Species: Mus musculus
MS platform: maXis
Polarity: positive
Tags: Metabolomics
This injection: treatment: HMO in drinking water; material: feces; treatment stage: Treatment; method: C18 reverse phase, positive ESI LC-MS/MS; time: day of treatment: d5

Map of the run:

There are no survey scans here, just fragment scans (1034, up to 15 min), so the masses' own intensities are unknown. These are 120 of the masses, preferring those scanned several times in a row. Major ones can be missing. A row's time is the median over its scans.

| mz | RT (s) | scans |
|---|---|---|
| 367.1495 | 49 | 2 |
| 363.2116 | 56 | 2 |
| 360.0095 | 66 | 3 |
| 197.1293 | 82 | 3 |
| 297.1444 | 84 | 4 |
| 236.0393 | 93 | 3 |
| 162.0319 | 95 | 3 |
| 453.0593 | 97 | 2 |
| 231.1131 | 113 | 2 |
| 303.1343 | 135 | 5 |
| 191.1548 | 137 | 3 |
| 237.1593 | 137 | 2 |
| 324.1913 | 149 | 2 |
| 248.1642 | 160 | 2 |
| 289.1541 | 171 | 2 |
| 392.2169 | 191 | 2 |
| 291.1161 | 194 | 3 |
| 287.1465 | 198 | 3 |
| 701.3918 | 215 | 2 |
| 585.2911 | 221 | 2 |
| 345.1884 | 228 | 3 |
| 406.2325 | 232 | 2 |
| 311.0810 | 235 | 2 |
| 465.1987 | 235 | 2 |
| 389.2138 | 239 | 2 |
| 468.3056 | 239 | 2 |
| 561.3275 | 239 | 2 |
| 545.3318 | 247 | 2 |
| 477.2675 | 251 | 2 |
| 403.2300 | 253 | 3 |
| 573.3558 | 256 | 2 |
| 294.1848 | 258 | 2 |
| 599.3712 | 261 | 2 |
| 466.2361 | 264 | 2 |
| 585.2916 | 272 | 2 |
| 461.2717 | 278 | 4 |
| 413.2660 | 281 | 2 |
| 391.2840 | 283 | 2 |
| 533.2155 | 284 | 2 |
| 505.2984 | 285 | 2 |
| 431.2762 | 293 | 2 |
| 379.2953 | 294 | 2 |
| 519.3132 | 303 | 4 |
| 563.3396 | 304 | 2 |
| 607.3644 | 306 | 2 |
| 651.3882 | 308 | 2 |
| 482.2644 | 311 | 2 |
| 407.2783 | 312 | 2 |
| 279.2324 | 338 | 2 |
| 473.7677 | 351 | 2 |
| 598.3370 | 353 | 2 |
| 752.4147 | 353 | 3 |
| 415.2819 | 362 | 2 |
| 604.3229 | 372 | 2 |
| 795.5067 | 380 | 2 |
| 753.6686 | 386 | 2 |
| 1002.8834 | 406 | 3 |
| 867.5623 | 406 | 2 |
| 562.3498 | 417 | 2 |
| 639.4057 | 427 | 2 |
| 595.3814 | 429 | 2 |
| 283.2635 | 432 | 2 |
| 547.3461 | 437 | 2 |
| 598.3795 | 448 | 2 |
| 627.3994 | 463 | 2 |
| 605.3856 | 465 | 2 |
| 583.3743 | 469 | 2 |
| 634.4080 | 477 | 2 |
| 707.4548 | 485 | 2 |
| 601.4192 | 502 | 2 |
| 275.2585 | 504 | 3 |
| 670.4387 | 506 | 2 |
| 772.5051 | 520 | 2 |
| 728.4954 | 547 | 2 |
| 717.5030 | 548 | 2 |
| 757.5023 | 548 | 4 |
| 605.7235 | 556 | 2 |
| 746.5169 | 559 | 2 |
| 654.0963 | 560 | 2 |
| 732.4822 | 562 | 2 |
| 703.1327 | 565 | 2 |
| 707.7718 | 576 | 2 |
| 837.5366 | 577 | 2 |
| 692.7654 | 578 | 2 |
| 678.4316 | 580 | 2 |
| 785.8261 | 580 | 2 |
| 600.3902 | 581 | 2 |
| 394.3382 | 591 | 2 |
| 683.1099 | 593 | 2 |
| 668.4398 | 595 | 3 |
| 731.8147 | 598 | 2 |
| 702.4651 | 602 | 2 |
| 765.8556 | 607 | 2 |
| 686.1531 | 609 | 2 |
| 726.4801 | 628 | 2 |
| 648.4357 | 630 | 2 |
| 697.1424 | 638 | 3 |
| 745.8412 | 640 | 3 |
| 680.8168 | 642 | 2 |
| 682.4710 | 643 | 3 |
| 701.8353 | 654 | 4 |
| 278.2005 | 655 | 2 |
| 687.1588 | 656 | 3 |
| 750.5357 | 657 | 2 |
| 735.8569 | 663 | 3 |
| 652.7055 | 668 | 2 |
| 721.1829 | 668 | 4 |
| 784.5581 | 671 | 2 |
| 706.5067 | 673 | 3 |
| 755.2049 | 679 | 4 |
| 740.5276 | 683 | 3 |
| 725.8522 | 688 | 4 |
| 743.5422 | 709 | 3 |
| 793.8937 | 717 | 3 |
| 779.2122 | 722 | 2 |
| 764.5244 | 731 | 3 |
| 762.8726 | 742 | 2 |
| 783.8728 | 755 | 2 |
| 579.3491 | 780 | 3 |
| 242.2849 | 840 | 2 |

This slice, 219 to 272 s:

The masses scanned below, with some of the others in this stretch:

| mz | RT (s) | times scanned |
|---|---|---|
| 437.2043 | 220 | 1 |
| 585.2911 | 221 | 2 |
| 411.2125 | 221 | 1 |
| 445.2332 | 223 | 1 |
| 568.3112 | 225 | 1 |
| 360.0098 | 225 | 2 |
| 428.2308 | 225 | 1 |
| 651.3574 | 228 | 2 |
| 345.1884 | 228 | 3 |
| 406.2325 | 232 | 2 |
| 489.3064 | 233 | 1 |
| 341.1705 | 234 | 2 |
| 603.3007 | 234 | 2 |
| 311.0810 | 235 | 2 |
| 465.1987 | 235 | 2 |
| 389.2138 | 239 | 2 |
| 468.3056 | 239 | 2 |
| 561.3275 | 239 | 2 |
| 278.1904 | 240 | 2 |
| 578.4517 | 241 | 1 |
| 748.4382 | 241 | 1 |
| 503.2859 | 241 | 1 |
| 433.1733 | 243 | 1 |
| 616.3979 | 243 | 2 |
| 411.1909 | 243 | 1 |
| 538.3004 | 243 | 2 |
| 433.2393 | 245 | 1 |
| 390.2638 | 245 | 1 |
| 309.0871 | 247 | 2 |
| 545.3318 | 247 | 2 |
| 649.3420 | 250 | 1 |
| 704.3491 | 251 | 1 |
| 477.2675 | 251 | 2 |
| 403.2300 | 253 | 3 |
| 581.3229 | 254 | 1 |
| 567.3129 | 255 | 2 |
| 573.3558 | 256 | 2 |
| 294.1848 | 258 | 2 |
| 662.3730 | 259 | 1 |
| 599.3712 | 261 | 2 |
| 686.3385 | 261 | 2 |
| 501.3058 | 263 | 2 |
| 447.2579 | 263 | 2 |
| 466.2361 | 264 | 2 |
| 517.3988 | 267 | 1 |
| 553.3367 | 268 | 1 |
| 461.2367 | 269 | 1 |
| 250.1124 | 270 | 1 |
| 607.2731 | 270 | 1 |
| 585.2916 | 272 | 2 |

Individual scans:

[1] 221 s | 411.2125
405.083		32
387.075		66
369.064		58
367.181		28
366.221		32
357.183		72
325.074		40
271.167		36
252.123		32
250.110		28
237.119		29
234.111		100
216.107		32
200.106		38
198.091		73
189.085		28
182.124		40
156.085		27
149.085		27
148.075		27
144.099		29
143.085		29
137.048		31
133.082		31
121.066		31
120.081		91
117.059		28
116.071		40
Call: Losses from the precursor: 3 H2O to 357.183. By mass alone: 121.066 C8H9O+, 120.081 C8H10N+, 116.071 C5H10NO2+. Possible markers: 120.081 (phenylalanine immonium).

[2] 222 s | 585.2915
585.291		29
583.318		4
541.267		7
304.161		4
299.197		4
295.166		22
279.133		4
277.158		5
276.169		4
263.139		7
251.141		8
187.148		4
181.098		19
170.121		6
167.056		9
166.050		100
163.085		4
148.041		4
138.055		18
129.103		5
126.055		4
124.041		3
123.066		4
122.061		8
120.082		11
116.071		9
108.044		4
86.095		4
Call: By mass alone: 122.061 C7H8NO+, 120.082 C8H10N+, 116.071 C5H10NO2+.

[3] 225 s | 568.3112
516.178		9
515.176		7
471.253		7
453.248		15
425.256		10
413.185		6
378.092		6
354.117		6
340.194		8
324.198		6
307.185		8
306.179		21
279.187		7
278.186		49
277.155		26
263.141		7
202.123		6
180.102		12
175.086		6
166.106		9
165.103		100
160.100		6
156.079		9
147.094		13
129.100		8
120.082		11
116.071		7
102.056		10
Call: By mass alone: 120.082 C8H10N+, 116.071 C5H10NO2+, 102.056 C4H8NO2+.

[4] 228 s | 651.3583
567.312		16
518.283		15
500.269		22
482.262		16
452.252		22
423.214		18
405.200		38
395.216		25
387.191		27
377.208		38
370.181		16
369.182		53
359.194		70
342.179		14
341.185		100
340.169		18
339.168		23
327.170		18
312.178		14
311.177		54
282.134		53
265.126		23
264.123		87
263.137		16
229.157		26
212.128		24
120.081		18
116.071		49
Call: Likely formula C32H50N4O10 ([M+H]+, ion C32H51N4O10+). Estimated probability 0.89. Likely class: Carboxylic acids and derivatives.
Chance of each structure for C32H50N4O10 [M+H]+: 18% CC(C)CC(NC(=O)C(Cc1ccccc1)NCC(=O)C(O)C(O)C(O)CO)C(=O)NC(CC(C)C)C(=O)N1CCCC1C(=O)O (in silico); 82% not listed
Peaks: 116.071 C5H10NO2+; 120.081 C8H10N+; 212.128 C11H18NO3+; 229.157 C14H19N3+•; 264.123 C14H18NO4+; 282.134 C14H20NO5+; 311.177 C19H23N2O2+; 327.170 C19H23N2O3+; 340.169 C24H22NO+; 342.179 C16H26N2O6+•; 369.182 C21H25N2O4+; 370.181 C13H28N3O9+; 377.208 C20H29N2O5+; 395.216 C15H31N4O8+; 405.200 C16H29N4O8+; 423.214 C21H31N2O7+; 452.252 C20H38NO10+; 518.283 C24H42N2O10+•

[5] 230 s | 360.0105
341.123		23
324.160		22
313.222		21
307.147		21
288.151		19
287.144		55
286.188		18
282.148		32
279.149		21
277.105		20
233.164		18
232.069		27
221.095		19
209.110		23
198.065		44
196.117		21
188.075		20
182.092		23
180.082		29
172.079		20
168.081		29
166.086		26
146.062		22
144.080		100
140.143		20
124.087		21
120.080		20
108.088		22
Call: By mass alone: 140.143 C9H18N+, 124.087 C6H10N3+, 120.080 C8H10N+. Possible markers: 120.080 (phenylalanine immonium).

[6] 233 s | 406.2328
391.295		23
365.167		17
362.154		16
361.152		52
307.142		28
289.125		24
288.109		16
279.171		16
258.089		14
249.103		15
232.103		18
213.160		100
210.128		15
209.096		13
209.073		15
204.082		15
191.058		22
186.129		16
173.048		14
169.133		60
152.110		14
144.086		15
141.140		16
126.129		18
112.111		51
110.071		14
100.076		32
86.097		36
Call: Ion formula probably C21H32N3O5+. A better scan would help confirm this. Estimated probability 0.69.
Peaks: 86.097 C5H12N+; 100.076 C5H10NO+; 110.071 C5H8N3+; 112.111 C7H14N+; 169.133 C9H17N2O+; 173.048 C10H7NO2+•; 186.129 C13H16N+; 191.058 C10H9NO3+•; 204.082 C15H10N+; 209.073 C13H9N2O+; 210.128 C15H16N+; 213.160 C11H21N2O2+; 258.089 C15H14O4+•; 279.171 C15H23N2O3+; 307.142 C16H21NO5+•

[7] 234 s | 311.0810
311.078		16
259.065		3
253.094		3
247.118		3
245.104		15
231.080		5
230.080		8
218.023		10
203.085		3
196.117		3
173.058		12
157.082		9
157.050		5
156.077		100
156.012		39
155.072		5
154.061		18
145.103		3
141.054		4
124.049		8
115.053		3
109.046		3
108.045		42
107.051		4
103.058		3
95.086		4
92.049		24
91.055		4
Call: [M+H]+ of C12H14N4O4S, probably Sulfadimethoxine, COc1cc(NS(=O)(=O)c2ccc(N)cc2)nc(OC)n1. Estimated probability 0.76. Likely class: Benzene and substituted derivatives.
Chance of each structure for C12H14N4O4S [M+H]+: 76% Sulfadimethoxine, COc1cc(NS(=O)(=O)c2ccc(N)cc2)nc(OC)n1; 9% sulphamoprine, COc1cc(OC)nc(NS(=O)(=O)c2ccc(N)cc2)n1; 5% Sulfadoxine, COc1ncnc(NS(=O)(=O)c2ccc(N)cc2)c1OC; 10% not listed
Peaks: 92.049 C6H6N+ (piece *c1ccc(N)cc1); 95.086 C7H11+; 108.045 C6H6NO+; 154.061 C6H8N3O2+ (piece *Nc1cc(OC)nc(OC)n1); 156.012 C6H6NO2S+ (piece *S(=O)(=O)c1ccc(N)cc1); 156.077 C6H10N3O2+ (piece *Nc1cc(OC)nc(OC)n1); 157.050 C7H9O4+; 173.058 C9H7N3O+•; 218.023 C6H8N3O4S+ (piece *S(=O)(=O)Nc1cc(OC)nc(OC)n1); 245.104 C12H13N4O2+

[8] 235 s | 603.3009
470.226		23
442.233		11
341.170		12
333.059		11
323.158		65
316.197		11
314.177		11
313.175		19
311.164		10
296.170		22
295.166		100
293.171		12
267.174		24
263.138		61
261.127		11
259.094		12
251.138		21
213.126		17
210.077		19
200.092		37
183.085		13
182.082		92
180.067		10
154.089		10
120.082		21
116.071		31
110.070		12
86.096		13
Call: Likely formula C30H42N4O9 ([M+H]+, ion C30H43N4O9+). Estimated probability 0.87. Likely class: Carboxylic acids and derivatives.
Peaks: 86.096 C5H12N+; 116.071 C5H10NO2+; 120.082 C8H10N+; 182.082 C9H12NO3+; 200.092 C9H14NO4+; 210.077 C10H12NO4+; 213.126 C13H15N3+•; 251.138 C13H19N2O3+; 259.094 C10H15N2O6+; 267.174 C19H23O+; 293.171 C12H25N2O6+; 295.166 C15H23N2O4+; 311.164 C20H23O3+; 313.175 C15H25N2O5+; 314.177 C19H24NO3+; 323.158 C11H23N4O7+; 333.059 C14H11N3O7+•; 442.233 C24H32N3O5+; 470.226 C22H34N2O9+•

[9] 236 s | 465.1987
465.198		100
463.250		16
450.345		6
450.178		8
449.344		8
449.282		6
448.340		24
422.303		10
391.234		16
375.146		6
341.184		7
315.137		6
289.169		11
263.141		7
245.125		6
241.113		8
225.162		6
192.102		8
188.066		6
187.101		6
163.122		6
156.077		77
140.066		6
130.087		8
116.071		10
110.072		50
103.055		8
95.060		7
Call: Ion formula probably C24H30N2NaO6+. This ion alone may not settle the call. Estimated probability 0.67.
Peaks: 95.060 C5H7N2+; 103.055 C8H7+; 116.071 C5H10NO2+; 130.087 C6H12NO2+; 163.122 C10H15N2+; 192.102 C11H14NO2+; 289.169 C18H22N2Na+; 341.184 C18H26N2NaO3+; 450.178 C23H27N2NaO6+•; 465.198 precursor

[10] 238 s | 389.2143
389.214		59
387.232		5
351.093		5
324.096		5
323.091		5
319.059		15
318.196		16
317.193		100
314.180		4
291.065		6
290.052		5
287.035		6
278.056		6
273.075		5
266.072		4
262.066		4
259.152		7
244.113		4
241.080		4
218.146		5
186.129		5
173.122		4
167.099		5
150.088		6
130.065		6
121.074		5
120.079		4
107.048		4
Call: Likely formula C17H34O8 ([M+Na]+, ion C17H34NaO8+). A better scan would help confirm this. Estimated probability 0.76.
Chance of each structure for C17H34O8 [M+Na]+: 23% CCCCOCCOCCOCCOCCOCCOCCC(=O)O; 77% not listed
Peaks: 107.048 C7H7O+; 259.152 C11H24NaO5+; 317.193 C14H30NaO6+; 389.214 precursor

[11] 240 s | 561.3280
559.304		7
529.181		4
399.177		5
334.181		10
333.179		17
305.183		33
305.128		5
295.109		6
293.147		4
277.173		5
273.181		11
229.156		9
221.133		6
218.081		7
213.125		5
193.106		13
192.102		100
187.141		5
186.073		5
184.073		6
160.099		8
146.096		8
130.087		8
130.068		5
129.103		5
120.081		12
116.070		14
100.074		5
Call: Likely formula C29H44N4O7 ([M+H]+, ion C29H45N4O7+). A better scan would help confirm this. Estimated probability 0.87.
Peaks: 120.081 C8H10N+; 129.103 C6H13N2O+; 130.087 C6H12NO2+; 146.096 C10H12N+; 186.073 C3H12N3O6+; 192.102 C11H14NO2+; 213.125 C10H17N2O3+; 218.081 C12H12NO3+; 221.133 C17H17+; 229.156 C11H21N2O3+; 273.181 C13H25N2O4+; 293.147 C10H21N4O6+; 295.109 C17H15N2O3+; 305.128 C19H17N2O2+; 305.183 C12H25N4O5+; 333.179 C13H25N4O6+

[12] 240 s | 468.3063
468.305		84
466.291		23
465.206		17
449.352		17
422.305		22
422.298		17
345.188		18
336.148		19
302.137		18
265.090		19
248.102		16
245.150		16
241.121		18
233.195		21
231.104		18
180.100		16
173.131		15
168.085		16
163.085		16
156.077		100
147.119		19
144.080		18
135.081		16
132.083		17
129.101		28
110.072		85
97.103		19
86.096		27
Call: Ion formula probably C24H42N3O6+. Estimated probability 0.56.
Peaks: 86.096 C5H12N+; 110.072 C5H8N3+; 135.081 C9H11O+; 156.077 C6H10N3O2+; 231.104 C17H13N+•; 241.121 C14H15N3O+•; 245.150 C11H21N2O4+; 302.137 C12H20N3O6+; 345.188 C15H27N3O6+•; 422.305 C23H40N3O4+; 468.305 precursor

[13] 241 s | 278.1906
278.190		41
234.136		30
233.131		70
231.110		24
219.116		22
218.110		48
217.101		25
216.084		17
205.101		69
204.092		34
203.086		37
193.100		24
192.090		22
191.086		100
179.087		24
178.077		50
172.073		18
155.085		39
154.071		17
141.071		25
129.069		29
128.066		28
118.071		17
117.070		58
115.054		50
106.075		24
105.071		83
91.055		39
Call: The ion is C20H24N+.

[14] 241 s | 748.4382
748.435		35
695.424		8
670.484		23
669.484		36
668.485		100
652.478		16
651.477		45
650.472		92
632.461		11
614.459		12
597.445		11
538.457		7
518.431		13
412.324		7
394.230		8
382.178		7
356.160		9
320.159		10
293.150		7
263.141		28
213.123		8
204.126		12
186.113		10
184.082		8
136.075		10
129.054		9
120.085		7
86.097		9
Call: Losses from the precursor: SO3 to 668.485. By mass alone: 86.097 C5H12N+.

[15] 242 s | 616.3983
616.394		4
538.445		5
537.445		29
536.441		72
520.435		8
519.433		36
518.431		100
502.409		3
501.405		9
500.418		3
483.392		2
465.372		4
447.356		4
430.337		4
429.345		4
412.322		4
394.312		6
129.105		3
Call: Likely formula C31H57N3O7S ([M+H]+, ion C31H58N3O7S+). Estimated probability 0.86. Likely class: Steroids and steroid derivatives.
Chance of each structure for C31H57N3O7S [M+H]+: 7% CC(CCC(=O)NCCCCNCCCN)C1CCC2C3C(O)CC4CC(OS(=O)(=O)O)CCC4(C)C3CC(O)C12C (in silico); 7% CC(CCC(=O)NCCCNCCCCN)C1CCC2C3C(O)CC4CC(OS(=O)(=O)O)CCC4(C)C3CC(O)C12C (in silico); 86% not listed
Peaks: 394.312 C19H44N3O3S+; 518.431 C31H56N3O3+; 536.441 C31H58N3O4+; 616.394 precursor

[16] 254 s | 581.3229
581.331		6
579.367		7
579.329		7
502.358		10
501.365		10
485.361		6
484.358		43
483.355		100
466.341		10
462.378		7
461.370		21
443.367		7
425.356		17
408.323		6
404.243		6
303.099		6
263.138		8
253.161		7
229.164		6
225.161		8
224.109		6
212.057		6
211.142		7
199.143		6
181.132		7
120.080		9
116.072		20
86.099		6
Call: The ion is C28H50N2NaO7S+. This ion alone may not settle the call.

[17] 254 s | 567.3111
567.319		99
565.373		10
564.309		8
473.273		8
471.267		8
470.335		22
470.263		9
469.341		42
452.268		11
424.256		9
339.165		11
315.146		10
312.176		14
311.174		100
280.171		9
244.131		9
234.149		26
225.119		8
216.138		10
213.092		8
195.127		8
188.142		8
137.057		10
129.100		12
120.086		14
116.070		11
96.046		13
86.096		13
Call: By mass alone: 86.096 C5H12N+.

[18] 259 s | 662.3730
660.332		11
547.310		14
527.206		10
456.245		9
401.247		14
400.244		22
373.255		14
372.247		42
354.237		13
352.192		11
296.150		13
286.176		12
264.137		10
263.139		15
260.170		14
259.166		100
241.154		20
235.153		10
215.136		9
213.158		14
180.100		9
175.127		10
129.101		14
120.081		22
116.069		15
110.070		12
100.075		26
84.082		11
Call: By mass alone: 120.081 C8H10N+, 84.082 C5H10N+. Possible markers: 120.081 (phenylalanine immonium).

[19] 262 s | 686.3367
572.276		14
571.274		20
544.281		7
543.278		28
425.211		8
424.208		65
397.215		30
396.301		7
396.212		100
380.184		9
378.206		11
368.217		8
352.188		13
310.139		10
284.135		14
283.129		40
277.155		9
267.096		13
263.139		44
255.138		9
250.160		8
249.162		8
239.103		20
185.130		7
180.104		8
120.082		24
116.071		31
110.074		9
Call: By mass alone: 120.082 C8H10N+, 116.071 C5H10NO2+. Possible markers: 120.082 (phenylalanine immonium).

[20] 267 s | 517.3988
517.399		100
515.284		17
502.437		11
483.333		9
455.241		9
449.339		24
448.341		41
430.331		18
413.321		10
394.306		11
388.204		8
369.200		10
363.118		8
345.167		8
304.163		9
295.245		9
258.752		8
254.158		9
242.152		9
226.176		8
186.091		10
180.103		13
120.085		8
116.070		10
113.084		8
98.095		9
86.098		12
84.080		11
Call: Losses from the precursor: C5H8 to 449.339. By mass alone: 116.070 C5H10NO2+. Tentative formulas, best first: C31H53N2O4+ 0.13.

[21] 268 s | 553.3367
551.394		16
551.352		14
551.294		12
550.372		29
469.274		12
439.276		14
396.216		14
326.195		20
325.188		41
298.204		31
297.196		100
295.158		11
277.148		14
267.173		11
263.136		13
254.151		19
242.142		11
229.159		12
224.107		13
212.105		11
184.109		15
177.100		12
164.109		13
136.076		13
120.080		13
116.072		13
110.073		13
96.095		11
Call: Ion formula probably C26H45N6O7+. This spectrum alone may not be enough to confirm it. Estimated probability 0.66.
Peaks: 116.072 C5H10NO2+; 136.076 C8H10NO+; 184.109 C8H14N3O2+; 229.159 C16H21O+; 254.151 C12H20N3O3+; 263.136 C9H19N4O5+; 267.173 C17H21N3+•; 277.148 C19H19NO+•; 297.196 C19H25N2O+; 325.188 C15H25N4O4+

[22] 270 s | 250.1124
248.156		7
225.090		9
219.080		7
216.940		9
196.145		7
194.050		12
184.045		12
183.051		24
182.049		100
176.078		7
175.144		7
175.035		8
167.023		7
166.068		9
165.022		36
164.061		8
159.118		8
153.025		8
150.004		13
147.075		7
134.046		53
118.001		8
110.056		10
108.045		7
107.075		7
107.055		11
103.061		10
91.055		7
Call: Ion formula probably C11H16N5S+. Estimated probability 0.56.
Chance of each structure for C11H15N5S [M+H]+: 37% N-(3-methylbut-2-enyl)-2-methylsulfanyl-7H-purin-6-amine, CSc1nc(NCC=C(C)C)c2[nH]cnc2n1; 63% not listed
Peaks: 91.055 C7H7+; 134.046 C5H4N5+; 166.068 C9H12NS+; 182.049 C6H8N5S+; 194.050 C7H8N5S+

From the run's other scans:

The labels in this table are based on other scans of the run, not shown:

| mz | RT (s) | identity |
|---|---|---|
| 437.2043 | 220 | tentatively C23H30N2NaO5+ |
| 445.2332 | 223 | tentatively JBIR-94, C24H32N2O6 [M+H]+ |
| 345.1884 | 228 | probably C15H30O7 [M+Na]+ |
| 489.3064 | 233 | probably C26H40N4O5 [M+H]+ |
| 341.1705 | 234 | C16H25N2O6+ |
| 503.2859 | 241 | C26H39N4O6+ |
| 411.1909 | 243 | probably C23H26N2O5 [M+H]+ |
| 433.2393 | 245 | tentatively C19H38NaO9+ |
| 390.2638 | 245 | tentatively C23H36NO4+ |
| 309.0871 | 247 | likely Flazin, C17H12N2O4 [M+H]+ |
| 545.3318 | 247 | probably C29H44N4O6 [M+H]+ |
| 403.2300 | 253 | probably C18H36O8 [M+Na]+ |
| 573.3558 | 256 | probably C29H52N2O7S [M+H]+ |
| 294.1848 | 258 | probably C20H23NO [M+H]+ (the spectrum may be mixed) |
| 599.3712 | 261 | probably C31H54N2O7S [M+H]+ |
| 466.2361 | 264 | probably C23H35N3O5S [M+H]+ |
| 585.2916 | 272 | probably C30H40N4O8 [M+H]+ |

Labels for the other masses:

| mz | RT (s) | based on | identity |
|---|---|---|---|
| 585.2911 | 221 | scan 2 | unknown |
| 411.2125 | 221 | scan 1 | unknown |
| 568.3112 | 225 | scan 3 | unknown |
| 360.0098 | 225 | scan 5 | unknown |
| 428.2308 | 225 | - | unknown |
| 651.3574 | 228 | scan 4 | probably C32H50N4O10 [M+H]+ |
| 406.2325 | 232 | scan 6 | tentatively C21H32N3O5+ |
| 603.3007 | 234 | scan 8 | probably C30H42N4O9 [M+H]+ |
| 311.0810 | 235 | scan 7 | likely Sulfadimethoxine, C12H14N4O4S [M+H]+, often an added standard |
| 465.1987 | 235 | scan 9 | tentatively C24H30N2NaO6+ |
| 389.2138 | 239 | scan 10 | probably C17H34O8 [M+Na]+ |
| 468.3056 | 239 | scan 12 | tentatively C24H42N3O6+ |
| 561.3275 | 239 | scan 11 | probably C29H44N4O7 [M+H]+ |
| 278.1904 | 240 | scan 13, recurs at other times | probably C20H24N+ (perhaps background, or a peak's tail) |
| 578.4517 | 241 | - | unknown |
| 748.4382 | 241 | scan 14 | unknown |
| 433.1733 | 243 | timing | probably [M+Na]+ of the molecule that gives 411.1909 (C23H26N2O5) |
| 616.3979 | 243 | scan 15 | probably C31H57N3O7S [M+H]+ |
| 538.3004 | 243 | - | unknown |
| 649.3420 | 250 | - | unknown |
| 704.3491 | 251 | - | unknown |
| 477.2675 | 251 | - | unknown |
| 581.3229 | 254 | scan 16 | probably C28H50N2NaO7S+ |
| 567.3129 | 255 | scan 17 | unknown |
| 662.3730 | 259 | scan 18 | unknown |
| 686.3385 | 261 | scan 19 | unknown |
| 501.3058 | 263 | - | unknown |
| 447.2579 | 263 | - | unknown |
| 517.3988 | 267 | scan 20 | unknown |
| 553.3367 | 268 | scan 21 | tentatively C26H45N6O7+ |
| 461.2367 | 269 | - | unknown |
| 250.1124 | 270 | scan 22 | tentatively C11H16N5S+ |
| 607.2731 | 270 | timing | probably [M+Na]+ of the molecule that gives 585.2916 (C30H40N4O8) |

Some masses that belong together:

- At 243 s, 2 masses probably come from one molecule, C23H26N2O5: 411.1909 [M+H]+ and 433.1733 [M+Na]+.
- At 272 s, 2 masses probably come from one molecule, C30H40N4O8: 585.2916 [M+H]+ and 607.2731 [M+Na]+.